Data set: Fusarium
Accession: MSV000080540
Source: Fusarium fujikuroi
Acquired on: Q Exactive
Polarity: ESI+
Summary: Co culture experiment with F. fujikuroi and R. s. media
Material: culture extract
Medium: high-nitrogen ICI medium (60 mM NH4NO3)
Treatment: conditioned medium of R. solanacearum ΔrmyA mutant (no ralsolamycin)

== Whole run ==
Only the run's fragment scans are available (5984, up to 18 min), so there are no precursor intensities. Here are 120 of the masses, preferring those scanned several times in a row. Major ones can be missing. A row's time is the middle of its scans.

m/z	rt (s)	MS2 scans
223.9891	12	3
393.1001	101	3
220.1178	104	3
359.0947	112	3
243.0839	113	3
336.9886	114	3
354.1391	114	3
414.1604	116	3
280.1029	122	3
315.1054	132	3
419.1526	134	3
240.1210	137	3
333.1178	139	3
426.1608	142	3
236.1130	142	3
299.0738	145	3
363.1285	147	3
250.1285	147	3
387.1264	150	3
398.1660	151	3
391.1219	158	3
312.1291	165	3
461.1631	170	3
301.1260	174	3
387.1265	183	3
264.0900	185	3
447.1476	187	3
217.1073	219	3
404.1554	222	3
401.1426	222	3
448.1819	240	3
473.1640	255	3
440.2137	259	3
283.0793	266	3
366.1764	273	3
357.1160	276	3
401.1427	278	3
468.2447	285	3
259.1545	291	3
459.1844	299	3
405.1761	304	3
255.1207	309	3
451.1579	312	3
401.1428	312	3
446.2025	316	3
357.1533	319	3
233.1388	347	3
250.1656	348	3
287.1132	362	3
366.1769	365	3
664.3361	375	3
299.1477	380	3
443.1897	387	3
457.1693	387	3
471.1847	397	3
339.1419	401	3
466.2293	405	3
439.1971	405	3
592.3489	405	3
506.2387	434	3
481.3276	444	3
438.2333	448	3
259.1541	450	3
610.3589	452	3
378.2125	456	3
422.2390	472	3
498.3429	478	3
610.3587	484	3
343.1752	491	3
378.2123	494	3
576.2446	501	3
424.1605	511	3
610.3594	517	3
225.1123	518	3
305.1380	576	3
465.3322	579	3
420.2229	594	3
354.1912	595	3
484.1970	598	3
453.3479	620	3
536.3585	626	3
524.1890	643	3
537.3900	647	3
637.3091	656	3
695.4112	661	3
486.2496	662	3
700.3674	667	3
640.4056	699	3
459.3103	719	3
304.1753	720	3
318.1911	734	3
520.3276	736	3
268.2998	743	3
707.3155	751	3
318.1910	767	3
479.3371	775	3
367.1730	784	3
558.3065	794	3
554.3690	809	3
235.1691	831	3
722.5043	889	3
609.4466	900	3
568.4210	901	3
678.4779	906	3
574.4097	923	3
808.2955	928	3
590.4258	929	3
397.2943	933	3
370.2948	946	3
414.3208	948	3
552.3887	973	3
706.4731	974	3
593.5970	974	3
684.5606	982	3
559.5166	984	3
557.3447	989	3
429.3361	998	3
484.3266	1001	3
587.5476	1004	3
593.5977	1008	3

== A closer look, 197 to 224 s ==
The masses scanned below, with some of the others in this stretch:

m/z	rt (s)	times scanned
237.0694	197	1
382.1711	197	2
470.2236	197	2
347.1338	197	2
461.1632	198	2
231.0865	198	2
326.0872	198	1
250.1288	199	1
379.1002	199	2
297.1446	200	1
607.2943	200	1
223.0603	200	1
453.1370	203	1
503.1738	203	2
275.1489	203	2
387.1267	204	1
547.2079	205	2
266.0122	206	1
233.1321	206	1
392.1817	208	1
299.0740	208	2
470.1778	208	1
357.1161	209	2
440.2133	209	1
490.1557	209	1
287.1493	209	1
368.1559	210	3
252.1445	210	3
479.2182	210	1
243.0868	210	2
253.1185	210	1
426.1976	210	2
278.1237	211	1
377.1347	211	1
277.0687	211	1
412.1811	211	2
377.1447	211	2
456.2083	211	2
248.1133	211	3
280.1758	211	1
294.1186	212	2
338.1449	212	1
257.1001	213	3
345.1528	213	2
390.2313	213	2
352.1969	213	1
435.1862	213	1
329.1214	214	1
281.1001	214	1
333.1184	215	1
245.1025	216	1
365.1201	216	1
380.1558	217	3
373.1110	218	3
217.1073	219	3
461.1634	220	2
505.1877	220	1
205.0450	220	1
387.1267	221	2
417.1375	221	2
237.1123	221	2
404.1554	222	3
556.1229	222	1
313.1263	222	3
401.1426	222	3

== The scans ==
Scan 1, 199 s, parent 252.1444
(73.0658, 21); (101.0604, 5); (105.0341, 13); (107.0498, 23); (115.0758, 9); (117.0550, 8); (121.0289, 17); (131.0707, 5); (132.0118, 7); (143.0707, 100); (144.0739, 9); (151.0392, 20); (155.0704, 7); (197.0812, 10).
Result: C10H22NO6+; most likely C10H18O6 as [M+NH4]+. No structure assigned. (p = 0.82).
Chance of each structure for C10H18O6 [M+NH4]+:
7-(2,3-dihydroxypropoxy)-7-oxoheptanoic acid, O=C(O)CCCCCC(=O)OCC(O)CO (in silico) 0.13
O=C(O)CCCCCC(=O)OC(CO)CO (in silico) 0.04
other 0.83
Peaks:
73.0658 C4H9O+
101.0604 C5H9O2+
105.0341 C7H5O+
107.0498 C7H7O+
115.0758 C6H11O2+
117.0550 C5H9O3+
121.0289 C7H5O2+
131.0707 C6H11O3+
155.0704 C8H11O3+

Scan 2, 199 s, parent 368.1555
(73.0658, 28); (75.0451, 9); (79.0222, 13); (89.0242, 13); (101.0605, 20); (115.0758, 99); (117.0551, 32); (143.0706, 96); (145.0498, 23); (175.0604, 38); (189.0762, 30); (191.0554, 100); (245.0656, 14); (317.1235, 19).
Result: Small ions: 117.0551 C5H9O3+, 101.0605 C5H9O2+, 89.0242 C3H5O3+, 75.0451 C3H7O2+, 73.0658 C4H9O+.

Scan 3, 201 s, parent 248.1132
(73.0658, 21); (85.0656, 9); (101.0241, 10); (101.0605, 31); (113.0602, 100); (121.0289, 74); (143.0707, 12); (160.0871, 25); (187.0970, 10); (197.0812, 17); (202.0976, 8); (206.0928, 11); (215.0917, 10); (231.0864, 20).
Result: Formula candidates: C11H14N5O2+, score 0.09. Small ions: 160.0871 C9H10N3+, 101.0605 C5H9O2+, 101.0241 C4H5O3+, 85.0656 C5H9O+, 73.0658 C4H9O+.

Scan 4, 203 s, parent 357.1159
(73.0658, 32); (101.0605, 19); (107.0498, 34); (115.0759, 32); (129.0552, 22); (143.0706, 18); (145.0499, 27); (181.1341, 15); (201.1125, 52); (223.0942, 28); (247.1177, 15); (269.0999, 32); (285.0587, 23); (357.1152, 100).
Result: Small ions: 101.0605 C5H9O2+, 73.0658 C4H9O+.

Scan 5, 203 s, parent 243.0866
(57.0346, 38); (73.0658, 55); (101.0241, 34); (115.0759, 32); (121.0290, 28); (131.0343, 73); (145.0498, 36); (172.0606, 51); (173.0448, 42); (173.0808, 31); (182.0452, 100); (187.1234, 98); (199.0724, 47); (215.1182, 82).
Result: Small ions: 101.0241 C4H5O3+, 73.0658 C4H9O+, 57.0346 C3H5O+.

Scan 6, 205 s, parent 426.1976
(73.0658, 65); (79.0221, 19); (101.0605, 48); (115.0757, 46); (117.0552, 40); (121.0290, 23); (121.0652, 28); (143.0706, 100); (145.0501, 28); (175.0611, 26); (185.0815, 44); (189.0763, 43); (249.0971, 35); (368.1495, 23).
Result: Formula candidates: C17H32NO11+, score 0.54. Under C17H32NO11+: assigned ions: 249.0971 C10H17O7+, 189.0763 C8H13O5+, 185.0815 C9H13O4+, 175.0611 C7H11O5+, 145.0501 C6H9O4+, 121.0652 C8H9O+, 121.0290 C7H5O2+, 117.0552 C5H9O3+, 115.0757 C6H11O2+, 101.0605 C5H9O2+, 73.0658 C4H9O+.

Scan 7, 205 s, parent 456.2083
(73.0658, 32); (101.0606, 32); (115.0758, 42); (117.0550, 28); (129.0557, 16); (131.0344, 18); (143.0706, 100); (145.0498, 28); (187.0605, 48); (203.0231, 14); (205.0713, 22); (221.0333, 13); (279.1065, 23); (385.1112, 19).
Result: C18H34NO12+; most likely C18H30O12 as [M+NH4]+. No structure assigned. (p = 0.95).
Peaks:
73.0658 C4H9O+
101.0606 C5H9O2+
115.0758 C6H11O2+
117.0550 C5H9O3+
129.0557 C6H9O3+
131.0344 C5H7O4+
145.0498 C6H9O4+
187.0605 C8H11O5+
205.0713 C8H13O6+
221.0333 C10H7NO5+•

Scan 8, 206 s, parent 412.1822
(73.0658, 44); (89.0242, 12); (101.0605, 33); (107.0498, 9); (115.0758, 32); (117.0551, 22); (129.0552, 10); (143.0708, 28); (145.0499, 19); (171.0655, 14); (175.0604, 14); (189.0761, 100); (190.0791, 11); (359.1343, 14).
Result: C16H30NO11+; most likely C16H26O11 as [M+NH4]+. No structure assigned. (p = 0.95).
Peaks:
73.0658 C4H9O+
89.0242 C3H5O3+
101.0605 C5H9O2+
107.0498 C7H7O+
115.0758 C6H11O2+
117.0551 C5H9O3+
129.0552 C6H9O3+
145.0499 C6H9O4+
171.0655 C8H11O4+
175.0604 C7H11O5+
189.0761 C8H13O5+
359.1343 C16H23O9+ loss of 2 H2O + NH3

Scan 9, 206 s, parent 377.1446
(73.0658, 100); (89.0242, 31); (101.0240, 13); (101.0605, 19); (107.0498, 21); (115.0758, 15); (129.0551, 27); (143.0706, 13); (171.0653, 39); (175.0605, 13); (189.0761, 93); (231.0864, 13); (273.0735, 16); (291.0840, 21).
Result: Best ion formula, uncertain: C16H25O10+. (p = 0.57).
Peaks:
73.0658 C4H9O+
89.0242 C3H5O3+
101.0240 C4H5O3+
101.0605 C5H9O2+
107.0498 C7H7O+
115.0758 C6H11O2+
129.0551 C6H9O3+
171.0653 C8H11O4+
175.0605 C7H11O5+
189.0761 C8H13O5+
231.0864 C10H15O6+

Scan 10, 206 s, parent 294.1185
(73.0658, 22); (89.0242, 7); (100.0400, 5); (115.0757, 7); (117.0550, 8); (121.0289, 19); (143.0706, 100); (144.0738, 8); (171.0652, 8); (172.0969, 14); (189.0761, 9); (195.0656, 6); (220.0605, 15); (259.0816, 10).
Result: Formula candidates: C11H20NO8+, score 0.81. The first would be C11H19NO8 as [M+H]+. Under C11H20NO8+: fragments: 259.0816 C11H15O7+, 195.0656 C10H11O4+, 189.0761 C8H13O5+, 172.0969 C8H14NO3+, 171.0652 C8H11O4+, 121.0289 C7H5O2+, 117.0550 C5H9O3+, 115.0757 C6H11O2+, 100.0400 C4H6NO2+, 89.0242 C3H5O3+, 73.0658 C4H9O+. Mass differences fit H2O + NH3 to 259.0816.

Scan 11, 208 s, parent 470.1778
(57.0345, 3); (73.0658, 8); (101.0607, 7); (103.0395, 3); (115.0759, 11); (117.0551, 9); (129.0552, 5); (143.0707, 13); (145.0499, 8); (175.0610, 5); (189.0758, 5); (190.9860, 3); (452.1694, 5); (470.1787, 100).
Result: Formula candidates: C23H29NNaO8+, score 0.45. Mass differences fit H2O to 452.1694. Small ions: 117.0551 C5H9O3+, 103.0395 C4H7O3+, 101.0607 C5H9O2+, 73.0658 C4H9O+, 57.0345 C3H5O+.

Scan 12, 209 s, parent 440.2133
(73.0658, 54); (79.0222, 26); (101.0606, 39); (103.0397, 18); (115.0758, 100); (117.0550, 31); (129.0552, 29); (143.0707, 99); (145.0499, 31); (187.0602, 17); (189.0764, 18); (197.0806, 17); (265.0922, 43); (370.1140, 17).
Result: Formula candidates: C18H34NO11+, score 0.54. Under C18H34NO11+: assigned product ions: 265.0922 C10H17O8+, 197.0806 C10H13O4+, 189.0764 C8H13O5+, 187.0602 C8H11O5+, 145.0499 C6H9O4+, 129.0552 C6H9O3+, 117.0550 C5H9O3+, 115.0758 C6H11O2+, 103.0397 C4H7O3+, 101.0606 C5H9O2+, 73.0658 C4H9O+.

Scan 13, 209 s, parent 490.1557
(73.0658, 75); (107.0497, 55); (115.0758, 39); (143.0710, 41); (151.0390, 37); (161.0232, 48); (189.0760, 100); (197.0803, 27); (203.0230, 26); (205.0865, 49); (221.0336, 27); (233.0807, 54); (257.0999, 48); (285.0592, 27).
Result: Small ions: 73.0658 C4H9O+.

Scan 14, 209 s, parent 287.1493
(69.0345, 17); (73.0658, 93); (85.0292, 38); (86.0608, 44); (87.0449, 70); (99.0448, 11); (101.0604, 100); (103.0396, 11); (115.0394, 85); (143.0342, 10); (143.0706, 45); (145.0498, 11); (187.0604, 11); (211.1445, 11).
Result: Best ion formula, uncertain: C14H23O6+. This ion alone may not settle the call. (p = 0.76).
Peaks:
69.0345 C4H5O+
73.0658 C4H9O+
85.0292 C4H5O2+
87.0449 C4H7O2+
99.0448 C5H7O2+
101.0604 C5H9O2+
103.0396 C4H7O3+
115.0394 C5H7O3+
143.0342 C6H7O4+
145.0498 C6H9O4+
187.0604 C8H11O5+

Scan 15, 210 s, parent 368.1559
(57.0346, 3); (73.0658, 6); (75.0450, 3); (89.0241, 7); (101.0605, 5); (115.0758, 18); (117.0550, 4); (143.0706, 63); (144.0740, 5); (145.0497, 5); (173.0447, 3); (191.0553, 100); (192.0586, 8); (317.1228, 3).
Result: Small ions: 89.0241 C3H5O3+, 73.0658 C4H9O+.

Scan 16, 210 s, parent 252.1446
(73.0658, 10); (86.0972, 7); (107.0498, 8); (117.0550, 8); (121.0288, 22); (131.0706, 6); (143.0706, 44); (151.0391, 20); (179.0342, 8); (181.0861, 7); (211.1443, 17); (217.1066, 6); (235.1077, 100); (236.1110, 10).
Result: Best ion formula, uncertain: C10H22NO6+. This scan alone may not settle the call. Some main peaks are unassigned, so the spectrum may be mixed.

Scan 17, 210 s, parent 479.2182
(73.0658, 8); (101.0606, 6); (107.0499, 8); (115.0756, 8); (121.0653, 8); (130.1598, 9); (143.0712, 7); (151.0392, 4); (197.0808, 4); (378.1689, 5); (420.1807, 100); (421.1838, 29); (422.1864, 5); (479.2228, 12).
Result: Formula candidates: C27H31N2O6+, score 0.18. Small ions: 130.1598 C8H20N+, 107.0499 C7H7O+, 101.0606 C5H9O2+, 73.0658 C4H9O+.

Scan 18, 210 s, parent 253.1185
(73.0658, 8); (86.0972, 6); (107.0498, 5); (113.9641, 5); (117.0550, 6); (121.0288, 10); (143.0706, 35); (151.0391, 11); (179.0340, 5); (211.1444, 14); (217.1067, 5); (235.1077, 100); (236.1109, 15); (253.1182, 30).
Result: Ion C12H17N2O4+; neutral C12H16N2O4, RDBE 6; structure open.
Peaks:
73.0658 C4H9O+
86.0972 C5H12N+
107.0498 C7H7O+
117.0550 C5H9O3+
121.0288 C7H5O2+
151.0391 C8H7O3+
179.0340 C9H7O4+ loss of C3H10N2
235.1077 C12H15N2O3+ loss of H2O
253.1182 C12H17N2O4+ precursor

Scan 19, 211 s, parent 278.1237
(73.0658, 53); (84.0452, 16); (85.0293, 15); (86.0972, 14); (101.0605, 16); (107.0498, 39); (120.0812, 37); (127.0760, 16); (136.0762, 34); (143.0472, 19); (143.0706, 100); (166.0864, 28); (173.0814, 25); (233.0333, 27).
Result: Best ion formula, uncertain: C11H20NO7+. (p = 0.72).
Peaks:
73.0658 C4H9O+
85.0293 C4H5O2+
101.0605 C5H9O2+
107.0498 C7H7O+
127.0760 C7H11O2+
166.0864 C9H12NO2+
173.0814 C8H13O4+

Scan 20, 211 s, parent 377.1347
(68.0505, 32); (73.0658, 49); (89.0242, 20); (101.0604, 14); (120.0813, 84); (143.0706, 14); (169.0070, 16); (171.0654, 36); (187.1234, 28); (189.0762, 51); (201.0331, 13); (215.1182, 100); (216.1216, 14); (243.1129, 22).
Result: Formula candidates: C18H21N2O7+, score 0.39. Small ions: 120.0813 C8H10N+, 101.0604 C5H9O2+, 89.0242 C3H5O3+, 73.0658 C4H9O+, 68.0505 C4H6N+. Possible markers: 120.0813 (phenylalanine immonium).

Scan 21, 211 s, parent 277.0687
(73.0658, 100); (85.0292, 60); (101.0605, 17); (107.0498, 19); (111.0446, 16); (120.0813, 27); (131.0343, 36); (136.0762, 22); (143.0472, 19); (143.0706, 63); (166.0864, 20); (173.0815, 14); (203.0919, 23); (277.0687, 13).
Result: Small ions: 107.0498 C7H7O+, 101.0605 C5H9O2+, 85.0292 C4H5O2+, 73.0658 C4H9O+.

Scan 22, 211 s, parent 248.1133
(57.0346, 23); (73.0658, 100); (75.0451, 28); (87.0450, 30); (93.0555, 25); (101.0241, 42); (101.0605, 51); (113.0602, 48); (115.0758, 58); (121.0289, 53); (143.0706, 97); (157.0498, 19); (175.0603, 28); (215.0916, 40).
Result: Formula candidates: C10H18NO6+, score 0.83. The first would be C10H17NO6 as [M+H]+. Under C10H18NO6+: fragments: 175.0603 C7H11O5+, 157.0498 C7H9O4+, 121.0289 C7H5O2+, 115.0758 C6H11O2+, 113.0602 C6H9O2+, 101.0605 C5H9O2+, 101.0241 C4H5O3+, 93.0555 C3H9O3+, 87.0450 C4H7O2+, 75.0451 C3H7O2+, 73.0658 C4H9O+, 57.0346 C3H5O+. Mass differences fit C3H9NO2 to 157.0498.

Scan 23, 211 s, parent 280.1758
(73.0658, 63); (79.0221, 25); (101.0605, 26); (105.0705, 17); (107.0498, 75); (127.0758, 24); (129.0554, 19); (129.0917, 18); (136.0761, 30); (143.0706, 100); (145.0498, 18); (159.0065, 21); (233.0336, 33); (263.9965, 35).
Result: Formula candidates: C12H26NO6+, score 0.37. Small ions: 101.0605 C5H9O2+, 73.0658 C4H9O+.

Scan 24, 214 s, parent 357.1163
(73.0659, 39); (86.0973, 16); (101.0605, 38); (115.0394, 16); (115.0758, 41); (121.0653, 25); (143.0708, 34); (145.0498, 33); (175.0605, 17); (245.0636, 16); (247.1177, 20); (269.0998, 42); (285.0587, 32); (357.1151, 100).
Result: Small ions: 115.0394 C5H7O3+, 101.0605 C5H9O2+, 86.0973 C5H12N+, 73.0659 C4H9O+. Possible markers: 86.0973 (leucine or isoleucine immonium).

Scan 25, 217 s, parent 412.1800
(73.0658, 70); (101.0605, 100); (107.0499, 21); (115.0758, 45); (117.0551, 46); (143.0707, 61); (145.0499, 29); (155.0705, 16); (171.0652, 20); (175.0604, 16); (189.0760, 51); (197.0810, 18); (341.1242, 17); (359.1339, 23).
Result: C16H30NO11+; most likely C16H26O11 as [M+NH4]+. No structure assigned. (p = 0.95).
Peaks:
73.0658 C4H9O+
101.0605 C5H9O2+
107.0499 C7H7O+
115.0758 C6H11O2+
117.0551 C5H9O3+
145.0499 C6H9O4+
155.0705 C8H11O3+
171.0652 C8H11O4+
175.0604 C7H11O5+
189.0760 C8H13O5+
197.0810 C10H13O4+
341.1242 C16H21O8+
359.1339 C16H23O9+ loss of 2 H2O + NH3

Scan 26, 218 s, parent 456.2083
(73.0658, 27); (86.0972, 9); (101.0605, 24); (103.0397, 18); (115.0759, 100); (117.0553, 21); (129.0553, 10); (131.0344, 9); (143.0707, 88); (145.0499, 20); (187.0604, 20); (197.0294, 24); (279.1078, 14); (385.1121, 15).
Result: C18H34NO12+; most likely C18H30O12 as [M+NH4]+. No structure assigned. (p = 0.95).
Peaks:
73.0658 C4H9O+
101.0605 C5H9O2+
103.0397 C4H7O3+
115.0759 C6H11O2+
117.0553 C5H9O3+
129.0553 C6H9O3+
131.0344 C5H7O4+
145.0499 C6H9O4+
187.0604 C8H11O5+
197.0294 C5H9O8+
279.1078 C11H19O8+

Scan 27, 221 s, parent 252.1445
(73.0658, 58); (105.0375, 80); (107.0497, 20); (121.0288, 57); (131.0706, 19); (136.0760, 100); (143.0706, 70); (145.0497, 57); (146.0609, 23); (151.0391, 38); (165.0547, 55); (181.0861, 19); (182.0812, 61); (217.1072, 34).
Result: Best ion formula, uncertain: C10H22NO6+. The call may need more than this one scan. (p = 0.52).
Peaks:
73.0658 C4H9O+
107.0497 C7H7O+
121.0288 C7H5O2+
131.0706 C6H11O3+
181.0861 C10H13O3+
182.0812 C9H12NO3+
217.1072 C10H17O5+ loss of H2O + NH3

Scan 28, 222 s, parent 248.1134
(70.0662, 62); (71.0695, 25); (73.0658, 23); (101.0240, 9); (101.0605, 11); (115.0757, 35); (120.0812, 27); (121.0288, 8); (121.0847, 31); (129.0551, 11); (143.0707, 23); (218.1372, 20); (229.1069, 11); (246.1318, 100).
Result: Small ions: 101.0605 C5H9O2+, 101.0240 C4H5O3+, 73.0658 C4H9O+, 70.0662 C4H8N+. Possible markers: 70.0662 (proline immonium).

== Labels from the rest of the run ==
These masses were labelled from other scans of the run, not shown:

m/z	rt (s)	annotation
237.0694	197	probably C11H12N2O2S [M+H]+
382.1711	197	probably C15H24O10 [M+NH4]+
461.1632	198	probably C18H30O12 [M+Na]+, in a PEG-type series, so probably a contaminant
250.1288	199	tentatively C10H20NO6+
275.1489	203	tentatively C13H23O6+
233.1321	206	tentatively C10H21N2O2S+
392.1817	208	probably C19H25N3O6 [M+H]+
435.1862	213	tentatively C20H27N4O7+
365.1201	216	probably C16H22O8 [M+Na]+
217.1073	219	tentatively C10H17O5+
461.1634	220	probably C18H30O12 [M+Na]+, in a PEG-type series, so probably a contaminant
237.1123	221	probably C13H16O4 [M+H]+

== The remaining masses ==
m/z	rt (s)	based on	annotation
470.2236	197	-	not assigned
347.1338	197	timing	probably [M+H-H2O]+ of the molecule that gives 382.1711 (C15H24O10)
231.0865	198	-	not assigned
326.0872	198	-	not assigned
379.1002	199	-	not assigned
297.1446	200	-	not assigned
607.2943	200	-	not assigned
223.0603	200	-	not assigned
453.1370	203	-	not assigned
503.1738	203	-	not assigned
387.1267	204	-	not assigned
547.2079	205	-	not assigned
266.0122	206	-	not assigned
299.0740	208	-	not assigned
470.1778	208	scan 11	not assigned
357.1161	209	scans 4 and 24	not assigned
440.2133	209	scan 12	not assigned
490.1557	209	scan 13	not assigned
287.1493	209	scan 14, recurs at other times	tentatively C14H23O6+ (perhaps background, or a peak's tail)
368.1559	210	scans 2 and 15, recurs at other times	not assigned (perhaps background, or a peak's tail)
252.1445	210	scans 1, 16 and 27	probably C10H18O6 [M+NH4]+
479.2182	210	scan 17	not assigned
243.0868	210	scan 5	not assigned
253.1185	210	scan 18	C12H17N2O4+
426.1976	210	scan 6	not assigned
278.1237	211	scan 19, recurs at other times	tentatively C11H20NO7+ (perhaps background, or a peak's tail)
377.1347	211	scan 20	not assigned
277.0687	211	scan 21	not assigned
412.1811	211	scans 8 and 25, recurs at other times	probably C16H26O11 [M+NH4]+ (perhaps background, or a peak's tail)
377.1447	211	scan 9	tentatively C16H25O10+
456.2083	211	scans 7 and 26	probably C18H30O12 [M+NH4]+
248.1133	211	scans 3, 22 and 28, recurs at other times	not assigned (perhaps background, or a peak's tail)
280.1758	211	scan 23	not assigned
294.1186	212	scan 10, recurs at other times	not assigned (perhaps background, or a peak's tail)
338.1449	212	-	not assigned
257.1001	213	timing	probably [M+Na]+ of the molecule that gives 252.1445 (C10H18O6)
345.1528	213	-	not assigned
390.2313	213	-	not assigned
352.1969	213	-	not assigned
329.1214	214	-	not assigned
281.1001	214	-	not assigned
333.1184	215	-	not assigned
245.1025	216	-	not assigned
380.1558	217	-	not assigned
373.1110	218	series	likely a PEG-type polymer or detergent, in a series 44.026 Da apart in neutral mass
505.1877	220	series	likely a PEG-type polymer or detergent, in a series 44.026 Da apart in neutral mass
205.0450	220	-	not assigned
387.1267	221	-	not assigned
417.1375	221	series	likely a PEG-type polymer or detergent, in a series 44.026 Da apart in neutral mass
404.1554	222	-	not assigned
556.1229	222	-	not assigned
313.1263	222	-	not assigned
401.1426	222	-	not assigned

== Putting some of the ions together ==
- At 197 s, 2 masses probably come from one molecule, C15H24O10: 382.1711 [M+NH4]+ and 347.1338 [M+H-H2O]+.
- At 210 s, 2 masses probably come from one molecule, C10H18O6: 252.1445 [M+NH4]+ and 257.1001 [M+Na]+.